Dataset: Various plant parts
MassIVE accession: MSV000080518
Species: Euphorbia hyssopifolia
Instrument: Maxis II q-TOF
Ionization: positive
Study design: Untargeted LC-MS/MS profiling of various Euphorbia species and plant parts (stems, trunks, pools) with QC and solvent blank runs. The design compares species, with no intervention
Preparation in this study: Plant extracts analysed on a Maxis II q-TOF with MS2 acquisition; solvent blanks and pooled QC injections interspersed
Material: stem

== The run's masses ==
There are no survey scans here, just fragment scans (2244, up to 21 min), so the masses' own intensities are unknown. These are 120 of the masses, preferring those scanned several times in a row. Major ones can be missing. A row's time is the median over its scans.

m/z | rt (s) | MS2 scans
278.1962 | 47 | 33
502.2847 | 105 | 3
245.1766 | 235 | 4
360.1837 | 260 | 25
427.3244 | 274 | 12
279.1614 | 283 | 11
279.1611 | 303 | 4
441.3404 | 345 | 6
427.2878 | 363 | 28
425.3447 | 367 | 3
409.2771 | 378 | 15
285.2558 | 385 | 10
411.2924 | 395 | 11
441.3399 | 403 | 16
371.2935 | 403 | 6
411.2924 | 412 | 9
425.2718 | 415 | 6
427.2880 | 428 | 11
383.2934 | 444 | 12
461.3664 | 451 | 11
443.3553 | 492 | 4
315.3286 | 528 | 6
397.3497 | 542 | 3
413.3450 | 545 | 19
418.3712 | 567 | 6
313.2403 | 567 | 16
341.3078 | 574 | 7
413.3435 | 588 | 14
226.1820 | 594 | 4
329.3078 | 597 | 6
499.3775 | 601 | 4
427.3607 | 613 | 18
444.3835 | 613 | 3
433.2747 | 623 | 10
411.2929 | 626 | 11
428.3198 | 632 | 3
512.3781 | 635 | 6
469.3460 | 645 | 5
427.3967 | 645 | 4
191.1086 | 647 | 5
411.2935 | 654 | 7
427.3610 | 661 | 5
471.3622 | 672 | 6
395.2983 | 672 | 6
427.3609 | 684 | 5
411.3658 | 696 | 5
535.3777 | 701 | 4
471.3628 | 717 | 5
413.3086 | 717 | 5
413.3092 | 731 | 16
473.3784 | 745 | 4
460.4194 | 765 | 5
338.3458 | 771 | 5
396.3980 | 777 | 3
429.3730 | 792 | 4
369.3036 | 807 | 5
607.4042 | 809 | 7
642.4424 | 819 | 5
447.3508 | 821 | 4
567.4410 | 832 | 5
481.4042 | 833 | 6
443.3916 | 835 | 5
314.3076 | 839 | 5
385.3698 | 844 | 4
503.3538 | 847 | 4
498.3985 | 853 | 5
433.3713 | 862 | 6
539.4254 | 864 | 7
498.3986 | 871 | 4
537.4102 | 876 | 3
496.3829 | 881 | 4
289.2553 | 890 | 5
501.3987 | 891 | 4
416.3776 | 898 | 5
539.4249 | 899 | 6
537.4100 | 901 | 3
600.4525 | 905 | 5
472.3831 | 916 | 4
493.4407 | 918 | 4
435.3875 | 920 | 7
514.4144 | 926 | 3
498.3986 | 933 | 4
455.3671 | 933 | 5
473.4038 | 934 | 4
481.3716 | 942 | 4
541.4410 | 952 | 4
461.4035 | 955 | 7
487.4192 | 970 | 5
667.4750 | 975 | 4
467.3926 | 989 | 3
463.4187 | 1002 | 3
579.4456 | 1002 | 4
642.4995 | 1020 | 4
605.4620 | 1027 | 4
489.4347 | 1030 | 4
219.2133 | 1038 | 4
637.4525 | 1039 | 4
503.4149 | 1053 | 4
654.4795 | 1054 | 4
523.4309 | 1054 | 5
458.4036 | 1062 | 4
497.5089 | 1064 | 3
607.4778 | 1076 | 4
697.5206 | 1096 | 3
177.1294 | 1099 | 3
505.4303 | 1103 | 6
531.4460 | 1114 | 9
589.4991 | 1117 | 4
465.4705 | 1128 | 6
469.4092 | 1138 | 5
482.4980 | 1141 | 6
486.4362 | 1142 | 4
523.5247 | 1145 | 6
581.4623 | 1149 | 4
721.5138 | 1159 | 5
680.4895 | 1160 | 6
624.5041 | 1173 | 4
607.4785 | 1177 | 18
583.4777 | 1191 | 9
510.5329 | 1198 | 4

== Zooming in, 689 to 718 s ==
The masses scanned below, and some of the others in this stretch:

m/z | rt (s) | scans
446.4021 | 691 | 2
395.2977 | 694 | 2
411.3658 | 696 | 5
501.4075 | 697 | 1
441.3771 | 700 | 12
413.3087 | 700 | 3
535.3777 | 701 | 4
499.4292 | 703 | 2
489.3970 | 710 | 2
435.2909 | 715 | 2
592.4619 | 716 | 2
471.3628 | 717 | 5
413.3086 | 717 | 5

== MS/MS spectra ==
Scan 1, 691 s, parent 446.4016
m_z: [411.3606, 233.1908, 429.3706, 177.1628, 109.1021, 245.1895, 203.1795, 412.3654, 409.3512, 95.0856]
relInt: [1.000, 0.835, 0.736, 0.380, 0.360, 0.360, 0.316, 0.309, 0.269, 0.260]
Tentative composition C29H52NO2+. This scan alone may not settle the call.

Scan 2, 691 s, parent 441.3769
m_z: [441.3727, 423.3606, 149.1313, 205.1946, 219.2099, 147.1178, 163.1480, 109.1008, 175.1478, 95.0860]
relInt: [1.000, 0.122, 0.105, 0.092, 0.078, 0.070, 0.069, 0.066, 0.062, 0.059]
The ion is C30H49O2+. Confidence 1.00.
Peak assignments: 95.0860 = C7H11+ | 109.1008 = C8H13+ | 163.1480 = C12H19+ | 175.1478 = C13H19+ | 205.1946 = C15H25+ | 219.2099 = C16H27+ | 423.3606 = C30H47O+ | 441.3727 = precursor

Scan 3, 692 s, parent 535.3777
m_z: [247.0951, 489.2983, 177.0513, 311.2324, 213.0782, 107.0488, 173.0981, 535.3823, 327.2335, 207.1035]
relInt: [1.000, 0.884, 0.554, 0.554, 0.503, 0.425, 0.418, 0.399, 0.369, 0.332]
No confident formula. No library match.

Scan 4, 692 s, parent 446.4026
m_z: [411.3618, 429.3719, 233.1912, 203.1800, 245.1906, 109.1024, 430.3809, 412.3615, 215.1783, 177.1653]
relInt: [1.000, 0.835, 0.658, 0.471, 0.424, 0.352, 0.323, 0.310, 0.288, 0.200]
C29H52NO2+; most likely C29H48O2 as [M+NH4]+. No structure assigned. Confidence 0.96.
Peak assignments: 203.1800 = C15H23+ | 233.1912 = C16H25O+ | 245.1906 = C17H25O+ | 411.3618 = C29H47O+ | 429.3719 = C29H49O2+ | 430.3809 = C29H50O2+•

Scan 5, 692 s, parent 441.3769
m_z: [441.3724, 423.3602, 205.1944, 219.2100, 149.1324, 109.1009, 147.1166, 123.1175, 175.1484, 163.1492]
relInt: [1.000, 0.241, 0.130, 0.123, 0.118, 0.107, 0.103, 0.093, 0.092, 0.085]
The ion is C30H49O2+. Confidence 1.00.
Peak assignments: 109.1009 = C8H13+ | 123.1175 = C9H15+ | 163.1492 = C12H19+ | 175.1484 = C13H19+ | 205.1944 = C15H25+ | 219.2100 = C16H27+ | 441.3724 = precursor

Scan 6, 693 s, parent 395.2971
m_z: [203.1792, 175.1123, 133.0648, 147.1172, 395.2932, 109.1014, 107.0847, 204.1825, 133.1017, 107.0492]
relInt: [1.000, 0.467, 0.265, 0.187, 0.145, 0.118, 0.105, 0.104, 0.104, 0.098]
Tentative composition C27H39O2+. Confidence 0.53.
Peak assignments: 107.0492 = C7H7O+ | 107.0847 = C8H11+ | 109.1014 = C8H13+ | 133.0648 = C9H9O+ | 133.1017 = C10H13+ | 175.1123 = C12H15O+ | 203.1792 = C15H23+ | 395.2932 = precursor

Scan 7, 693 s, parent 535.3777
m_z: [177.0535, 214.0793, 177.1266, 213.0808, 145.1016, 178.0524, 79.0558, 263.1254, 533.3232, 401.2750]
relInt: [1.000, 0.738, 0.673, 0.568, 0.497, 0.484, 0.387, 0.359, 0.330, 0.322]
Small ions: 145.1016 C11H13+. No confident formula. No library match.

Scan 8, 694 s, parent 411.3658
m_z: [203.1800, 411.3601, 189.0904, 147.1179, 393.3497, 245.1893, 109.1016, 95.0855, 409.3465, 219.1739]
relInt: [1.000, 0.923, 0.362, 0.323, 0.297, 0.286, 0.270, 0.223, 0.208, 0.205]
Elutes with scan 4, and together they fit one molecule, C29H48O2, as [M+NH4]+ there and [M+H-H2O]+ here. From this scan alone: Small ions: 109.1016 C8H13+, 95.0855 C7H11+. No confident formula. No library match.

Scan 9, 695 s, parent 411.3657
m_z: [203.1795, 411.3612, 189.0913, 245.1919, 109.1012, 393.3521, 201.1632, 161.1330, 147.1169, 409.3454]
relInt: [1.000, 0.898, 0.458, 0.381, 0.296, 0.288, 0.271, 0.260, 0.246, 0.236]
Elutes with scan 4, and the two masses fit one molecule, C29H48O2, as [M+NH4]+ there and [M+H-H2O]+ here. The ion is then C29H47O+.
Peak assignments: 109.1012 = C8H13+ | 161.1330 = C12H17+ | 201.1632 = C15H21+ | 203.1795 = C15H23+ | 393.3521 = C29H45+ | 411.3612 = precursor

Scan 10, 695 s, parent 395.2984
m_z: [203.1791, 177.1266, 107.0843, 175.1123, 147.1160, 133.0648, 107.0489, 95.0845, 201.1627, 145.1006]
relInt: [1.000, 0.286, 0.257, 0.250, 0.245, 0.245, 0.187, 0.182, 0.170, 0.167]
The ion is C27H39O2+. This ion alone may not settle the call. Confidence 0.90.
Peak assignments: 107.0489 = C7H7O+ | 133.0648 = C9H9O+ | 145.1006 = C11H13+ | 175.1123 = C12H15O+ | 177.1266 = C12H17O+ | 203.1791 = C15H23+

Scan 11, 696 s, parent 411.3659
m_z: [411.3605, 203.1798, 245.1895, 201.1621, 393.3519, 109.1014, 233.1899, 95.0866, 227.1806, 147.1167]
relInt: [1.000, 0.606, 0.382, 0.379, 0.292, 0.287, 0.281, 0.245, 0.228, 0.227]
Appears at about the same time as scan 4, and together they fit one molecule, C29H48O2, as [M+NH4]+ there and [M+H-H2O]+ here. The ion is then C29H47O+.
Peak assignments: 95.0866 = C7H11+ | 109.1014 = C8H13+ | 203.1798 = C15H23+ | 227.1806 = C17H23+ | 233.1899 = C16H25O+ | 245.1895 = C17H25O+ | 393.3519 = C29H45+ | 411.3605 = precursor

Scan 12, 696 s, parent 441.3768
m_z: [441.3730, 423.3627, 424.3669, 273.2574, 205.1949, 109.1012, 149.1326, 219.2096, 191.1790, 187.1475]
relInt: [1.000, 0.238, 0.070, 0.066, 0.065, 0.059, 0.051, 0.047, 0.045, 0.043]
The ion is C30H49O2+. Confidence 1.00.
Peak assignments: 109.1012 = C8H13+ | 187.1475 = C14H19+ | 191.1790 = C14H23+ | 205.1949 = C15H25+ | 273.2574 = C20H33+ | 423.3627 = C30H47O+ | 441.3730 = precursor

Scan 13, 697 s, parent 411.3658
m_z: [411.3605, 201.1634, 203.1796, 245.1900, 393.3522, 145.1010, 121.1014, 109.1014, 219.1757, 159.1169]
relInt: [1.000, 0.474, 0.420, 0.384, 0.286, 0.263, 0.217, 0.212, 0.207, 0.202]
Elutes with scan 4, and the two masses fit one molecule, C29H48O2, as [M+NH4]+ there and [M+H-H2O]+ here. That would make the ion C29H47O+.
Peak assignments: 109.1014 = C8H13+ | 145.1010 = C11H13+ | 159.1169 = C12H15+ | 201.1634 = C15H21+ | 203.1796 = C15H23+ | 245.1900 = C17H25O+ | 393.3522 = C29H45+ | 411.3605 = precursor

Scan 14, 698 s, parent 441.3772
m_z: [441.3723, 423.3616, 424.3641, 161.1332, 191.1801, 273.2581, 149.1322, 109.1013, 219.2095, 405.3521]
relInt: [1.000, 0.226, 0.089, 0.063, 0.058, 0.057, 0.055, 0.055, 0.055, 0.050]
The ion is C30H49O2+. Confidence 1.00.
Peak assignments: 109.1013 = C8H13+ | 161.1332 = C12H17+ | 191.1801 = C14H23+ | 273.2581 = C20H33+ | 405.3521 = C30H45+ | 423.3616 = C30H47O+ | 441.3723 = precursor

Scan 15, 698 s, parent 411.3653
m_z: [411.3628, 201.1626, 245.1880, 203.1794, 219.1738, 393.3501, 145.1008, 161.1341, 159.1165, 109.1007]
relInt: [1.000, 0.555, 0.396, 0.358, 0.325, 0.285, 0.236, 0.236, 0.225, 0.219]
Elutes with scan 4, and the two masses fit one molecule, C29H48O2, as [M+NH4]+ there and [M+H-H2O]+ here. The ion is then C29H47O+.
Peak assignments: 109.1007 = C8H13+ | 145.1008 = C11H13+ | 159.1165 = C12H15+ | 203.1794 = C15H23+ | 219.1738 = C15H23O+ | 393.3501 = C29H45+ | 411.3628 = precursor

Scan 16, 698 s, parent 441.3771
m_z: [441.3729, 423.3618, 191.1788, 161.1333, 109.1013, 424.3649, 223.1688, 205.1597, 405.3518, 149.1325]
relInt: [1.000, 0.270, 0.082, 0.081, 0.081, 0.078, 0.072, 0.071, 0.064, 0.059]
The ion is C30H49O2+. Confidence 1.00.
Peak assignments: 109.1013 = C8H13+ | 161.1333 = C12H17+ | 191.1788 = C14H23+ | 205.1597 = C14H21O+ | 223.1688 = C14H23O2+ | 405.3518 = C30H45+ | 423.3618 = C30H47O+ | 441.3729 = precursor

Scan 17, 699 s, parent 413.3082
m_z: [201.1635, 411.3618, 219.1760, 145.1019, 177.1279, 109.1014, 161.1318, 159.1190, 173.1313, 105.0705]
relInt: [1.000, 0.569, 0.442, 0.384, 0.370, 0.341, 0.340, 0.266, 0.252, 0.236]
Tentative composition C27H41O3+. May be an in-source fragment. Confidence 0.64.
Peak assignments: 105.0705 = C8H9+ | 109.1014 = C8H13+ | 145.1019 = C11H13+ | 161.1318 = C12H17+ | 177.1279 = C12H17O+ | 201.1635 = C15H21+

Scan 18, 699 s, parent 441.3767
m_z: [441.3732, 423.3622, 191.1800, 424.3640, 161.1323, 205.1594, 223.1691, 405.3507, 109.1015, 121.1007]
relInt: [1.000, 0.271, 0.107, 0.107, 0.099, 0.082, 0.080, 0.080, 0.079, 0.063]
The ion is C30H49O2+. Confidence 1.00.
Peak assignments: 109.1015 = C8H13+ | 161.1323 = C12H17+ | 191.1800 = C14H23+ | 205.1594 = C14H21O+ | 223.1691 = C14H23O2+ | 405.3507 = C30H45+ | 423.3622 = C30H47O+ | 441.3732 = precursor

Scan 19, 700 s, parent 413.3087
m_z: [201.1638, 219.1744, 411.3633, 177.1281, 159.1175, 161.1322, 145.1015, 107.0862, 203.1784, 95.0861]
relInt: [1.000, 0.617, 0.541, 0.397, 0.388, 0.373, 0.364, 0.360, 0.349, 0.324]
The ion is C27H41O3+. Confidence 0.96.
Peak assignments: 95.0861 = C7H11+ | 107.0862 = C8H11+ | 145.1015 = C11H13+ | 159.1175 = C12H15+ | 161.1322 = C12H17+ | 177.1281 = C12H17O+ | 201.1638 = C15H21+ | 219.1744 = C15H23O+

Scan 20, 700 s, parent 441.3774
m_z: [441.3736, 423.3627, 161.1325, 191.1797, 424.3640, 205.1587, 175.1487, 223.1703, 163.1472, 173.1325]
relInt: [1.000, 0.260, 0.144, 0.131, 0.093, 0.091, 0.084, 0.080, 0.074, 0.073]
The ion is C30H49O2+. Confidence 1.00.
Peak assignments: 161.1325 = C12H17+ | 173.1325 = C13H17+ | 175.1487 = C13H19+ | 191.1797 = C14H23+ | 205.1587 = C14H21O+ | 223.1703 = C14H23O2+ | 423.3627 = C30H47O+ | 441.3736 = precursor

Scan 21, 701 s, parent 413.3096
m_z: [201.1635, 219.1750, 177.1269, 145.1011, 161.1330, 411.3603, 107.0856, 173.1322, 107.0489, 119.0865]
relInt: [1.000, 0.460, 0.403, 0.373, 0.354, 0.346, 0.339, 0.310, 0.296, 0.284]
The ion is C27H41O3+. Confidence 0.96.
Peak assignments: 107.0489 = C7H7O+ | 107.0856 = C8H11+ | 119.0865 = C9H11+ | 145.1011 = C11H13+ | 161.1330 = C12H17+ | 173.1322 = C13H17+ | 177.1269 = C12H17O+ | 201.1635 = C15H21+ | 219.1750 = C15H23O+

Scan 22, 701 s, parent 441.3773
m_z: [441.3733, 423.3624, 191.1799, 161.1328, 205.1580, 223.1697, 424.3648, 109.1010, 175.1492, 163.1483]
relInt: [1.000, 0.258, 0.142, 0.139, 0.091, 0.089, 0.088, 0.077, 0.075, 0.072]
The ion is C30H49O2+. Confidence 1.00. Class: Prenol lipids.
Peak assignments: 109.1010 = C8H13+ | 161.1328 = C12H17+ | 163.1483 = C12H19+ | 175.1492 = C13H19+ | 191.1799 = C14H23+ | 205.1580 = C14H21O+ | 223.1697 = C14H23O2+ | 423.3624 = C30H47O+ | 441.3733 = precursor

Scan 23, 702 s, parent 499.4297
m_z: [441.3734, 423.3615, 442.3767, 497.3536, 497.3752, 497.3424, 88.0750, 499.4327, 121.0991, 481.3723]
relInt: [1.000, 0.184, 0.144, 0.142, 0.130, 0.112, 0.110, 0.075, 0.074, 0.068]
Tentative composition C32H55N2O2+. This ion alone may not settle the call. Confidence 0.68.
Peak assignments: 88.0750 = C4H10NO+ | 423.3615 = C30H47O+ | 441.3734 = C30H49O2+

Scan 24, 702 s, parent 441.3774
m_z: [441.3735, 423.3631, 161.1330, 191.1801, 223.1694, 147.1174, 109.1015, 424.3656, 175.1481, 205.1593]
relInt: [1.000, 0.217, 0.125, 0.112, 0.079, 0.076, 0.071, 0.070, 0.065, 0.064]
The ion is C30H49O2+. Confidence 1.00.
Peak assignments: 109.1015 = C8H13+ | 161.1330 = C12H17+ | 175.1481 = C13H19+ | 191.1801 = C14H23+ | 205.1593 = C14H21O+ | 223.1694 = C14H23O2+ | 423.3631 = C30H47O+ | 441.3735 = precursor

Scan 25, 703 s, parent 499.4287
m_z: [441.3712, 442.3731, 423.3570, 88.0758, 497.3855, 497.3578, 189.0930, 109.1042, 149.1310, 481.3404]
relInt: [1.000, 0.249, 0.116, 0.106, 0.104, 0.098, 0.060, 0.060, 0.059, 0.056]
Small ions: 88.0758 C4H10NO+. Formula candidates: C32H55N2O2+, score 0.15. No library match.

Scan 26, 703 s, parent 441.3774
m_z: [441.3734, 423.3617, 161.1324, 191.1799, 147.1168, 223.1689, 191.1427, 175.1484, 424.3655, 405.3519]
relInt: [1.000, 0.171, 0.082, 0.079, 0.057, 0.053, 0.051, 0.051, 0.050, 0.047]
The ion is C30H49O2+. Confidence 1.00.
Peak assignments: 161.1324 = C12H17+ | 175.1484 = C13H19+ | 191.1427 = C13H19O+ | 191.1799 = C14H23+ | 223.1689 = C14H23O2+ | 405.3519 = C30H45+ | 423.3617 = C30H47O+ | 441.3734 = precursor

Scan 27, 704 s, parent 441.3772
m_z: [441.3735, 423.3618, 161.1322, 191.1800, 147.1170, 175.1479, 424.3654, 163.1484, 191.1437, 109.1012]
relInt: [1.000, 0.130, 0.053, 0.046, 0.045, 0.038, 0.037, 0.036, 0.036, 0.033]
The ion is C30H49O2+. Confidence 1.00.
Peak assignments: 109.1012 = C8H13+ | 161.1322 = C12H17+ | 163.1484 = C12H19+ | 175.1479 = C13H19+ | 191.1437 = C13H19O+ | 191.1800 = C14H23+ | 423.3618 = C30H47O+ | 441.3735 = precursor

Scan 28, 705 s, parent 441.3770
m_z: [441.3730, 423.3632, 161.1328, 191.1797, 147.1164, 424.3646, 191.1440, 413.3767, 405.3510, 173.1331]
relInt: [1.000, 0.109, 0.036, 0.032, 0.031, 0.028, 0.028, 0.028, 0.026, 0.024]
The ion is C30H49O2+. Confidence 1.00.
Peak assignments: 161.1328 = C12H17+ | 173.1331 = C13H17+ | 191.1440 = C13H19O+ | 191.1797 = C14H23+ | 405.3510 = C30H45+ | 413.3767 = C29H49O+ | 423.3632 = C30H47O+ | 441.3730 = precursor

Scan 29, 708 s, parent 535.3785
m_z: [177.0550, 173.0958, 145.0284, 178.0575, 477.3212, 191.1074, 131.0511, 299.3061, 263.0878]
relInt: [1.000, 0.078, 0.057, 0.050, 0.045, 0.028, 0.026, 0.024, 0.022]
Tentative composition C30H51N2O6+. Confidence 0.85.
Peak assignments: 145.0284 = C9H5O2+ | 173.0958 = C12H13O+ | 177.0550 = C10H9O3+ | 477.3212 = C28H45O6+

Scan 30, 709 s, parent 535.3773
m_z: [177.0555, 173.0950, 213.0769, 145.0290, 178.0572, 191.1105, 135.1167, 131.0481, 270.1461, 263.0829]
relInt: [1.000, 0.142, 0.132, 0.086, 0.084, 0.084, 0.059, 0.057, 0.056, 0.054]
Tentative composition C30H51N2O6+. This scan alone may not settle the call. Confidence 0.76.
Peak assignments: 135.1167 = C10H15+ | 145.0290 = C9H5O2+ | 177.0555 = C10H9O3+ | 213.0769 = C10H13O5+

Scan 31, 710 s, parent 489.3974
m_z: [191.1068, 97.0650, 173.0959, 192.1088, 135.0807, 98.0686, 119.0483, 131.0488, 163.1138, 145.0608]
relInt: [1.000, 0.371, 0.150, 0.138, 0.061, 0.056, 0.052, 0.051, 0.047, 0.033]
Tentative composition C31H53O4+. Confidence 0.64.
Peak assignments: 97.0650 = C6H9O+ | 119.0483 = C8H7O+ | 131.0488 = C9H7O+ | 135.0807 = C9H11O+ | 173.0959 = C12H13O+ | 191.1068 = C12H15O2+

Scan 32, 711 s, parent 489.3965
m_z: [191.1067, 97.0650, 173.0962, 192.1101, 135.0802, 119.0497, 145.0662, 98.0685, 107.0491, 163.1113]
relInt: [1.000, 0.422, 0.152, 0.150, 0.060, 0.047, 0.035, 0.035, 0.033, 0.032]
Tentative composition C31H53O4+. Confidence 0.64.
Peak assignments: 97.0650 = C6H9O+ | 119.0497 = C8H7O+ | 135.0802 = C9H11O+ | 173.0962 = C12H13O+ | 191.1067 = C12H15O2+

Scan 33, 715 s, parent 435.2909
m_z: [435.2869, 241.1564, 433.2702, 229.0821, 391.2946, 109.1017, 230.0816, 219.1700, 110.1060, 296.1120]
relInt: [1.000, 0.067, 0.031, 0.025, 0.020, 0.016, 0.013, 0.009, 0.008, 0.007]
Tentative composition C27H40NaO3+. This ion alone may not settle the call.

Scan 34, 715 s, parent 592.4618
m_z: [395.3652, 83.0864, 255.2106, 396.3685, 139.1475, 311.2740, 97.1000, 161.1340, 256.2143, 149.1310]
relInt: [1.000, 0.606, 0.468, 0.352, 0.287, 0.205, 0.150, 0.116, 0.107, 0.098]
Small ions: 139.1475 C10H19+. No confident formula. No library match.

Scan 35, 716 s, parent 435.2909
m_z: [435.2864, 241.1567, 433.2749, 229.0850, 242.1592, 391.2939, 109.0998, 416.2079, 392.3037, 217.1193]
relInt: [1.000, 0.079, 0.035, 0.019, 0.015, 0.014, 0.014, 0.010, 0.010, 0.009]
Tentative composition C27H40NaO3+. This ion alone may not settle the call. Confidence 0.84.
Peak assignments: 217.1193 = C12H18NaO2+ | 241.1567 = C15H22NaO+ | 435.2864 = precursor

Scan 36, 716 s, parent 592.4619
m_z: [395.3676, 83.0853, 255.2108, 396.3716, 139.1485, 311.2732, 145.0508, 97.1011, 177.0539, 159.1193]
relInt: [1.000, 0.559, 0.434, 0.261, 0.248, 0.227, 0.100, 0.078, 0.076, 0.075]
[M+NH4]+ of C35H58O6; probably Stigmasterol glucoside, CCC(C=CC(C)C1CCC2C3CC=C4CC(OC5OC(CO)C(O)C(O)C5O)CCC4(C)C3CCC12C)C(C)C or a near isomer. Confidence 0.73.
Peak assignments: 83.0853 = C6H11+ | 97.1011 = C7H13+ | 139.1485 = C10H19+ | 177.0539 = C10H9O3+ | 255.2108 = C19H27+ | 311.2732 = C23H35+ | 395.3676 = C29H47+

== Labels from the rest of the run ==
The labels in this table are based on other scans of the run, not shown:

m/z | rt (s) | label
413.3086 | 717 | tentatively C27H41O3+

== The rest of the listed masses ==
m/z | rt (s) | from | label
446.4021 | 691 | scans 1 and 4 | probably C29H48O2 [M+NH4]+
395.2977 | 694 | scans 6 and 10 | tentatively C27H39O2+
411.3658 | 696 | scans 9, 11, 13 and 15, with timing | probably [M+H-H2O]+ of the molecule that gives 446.4021 (C29H48O2)
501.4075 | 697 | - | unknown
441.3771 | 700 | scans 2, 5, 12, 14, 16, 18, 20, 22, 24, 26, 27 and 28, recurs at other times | C30H49O2+ (perhaps background, or a peak's tail)
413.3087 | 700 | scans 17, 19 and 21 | tentatively C27H41O3+
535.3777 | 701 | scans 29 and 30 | tentatively C30H51N2O6+
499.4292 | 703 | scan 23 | tentatively C32H55N2O2+
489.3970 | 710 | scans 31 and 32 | tentatively C31H53O4+
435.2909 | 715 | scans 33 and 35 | tentatively C27H40NaO3+
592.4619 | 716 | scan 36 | likely Stigmasterol glucoside or an isomer, C35H58O6 [M+NH4]+
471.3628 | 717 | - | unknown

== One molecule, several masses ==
- At 691 s, 2 masses probably come from one molecule, C29H48O2: 446.4021 [M+NH4]+ and 411.3658 [M+H-H2O]+.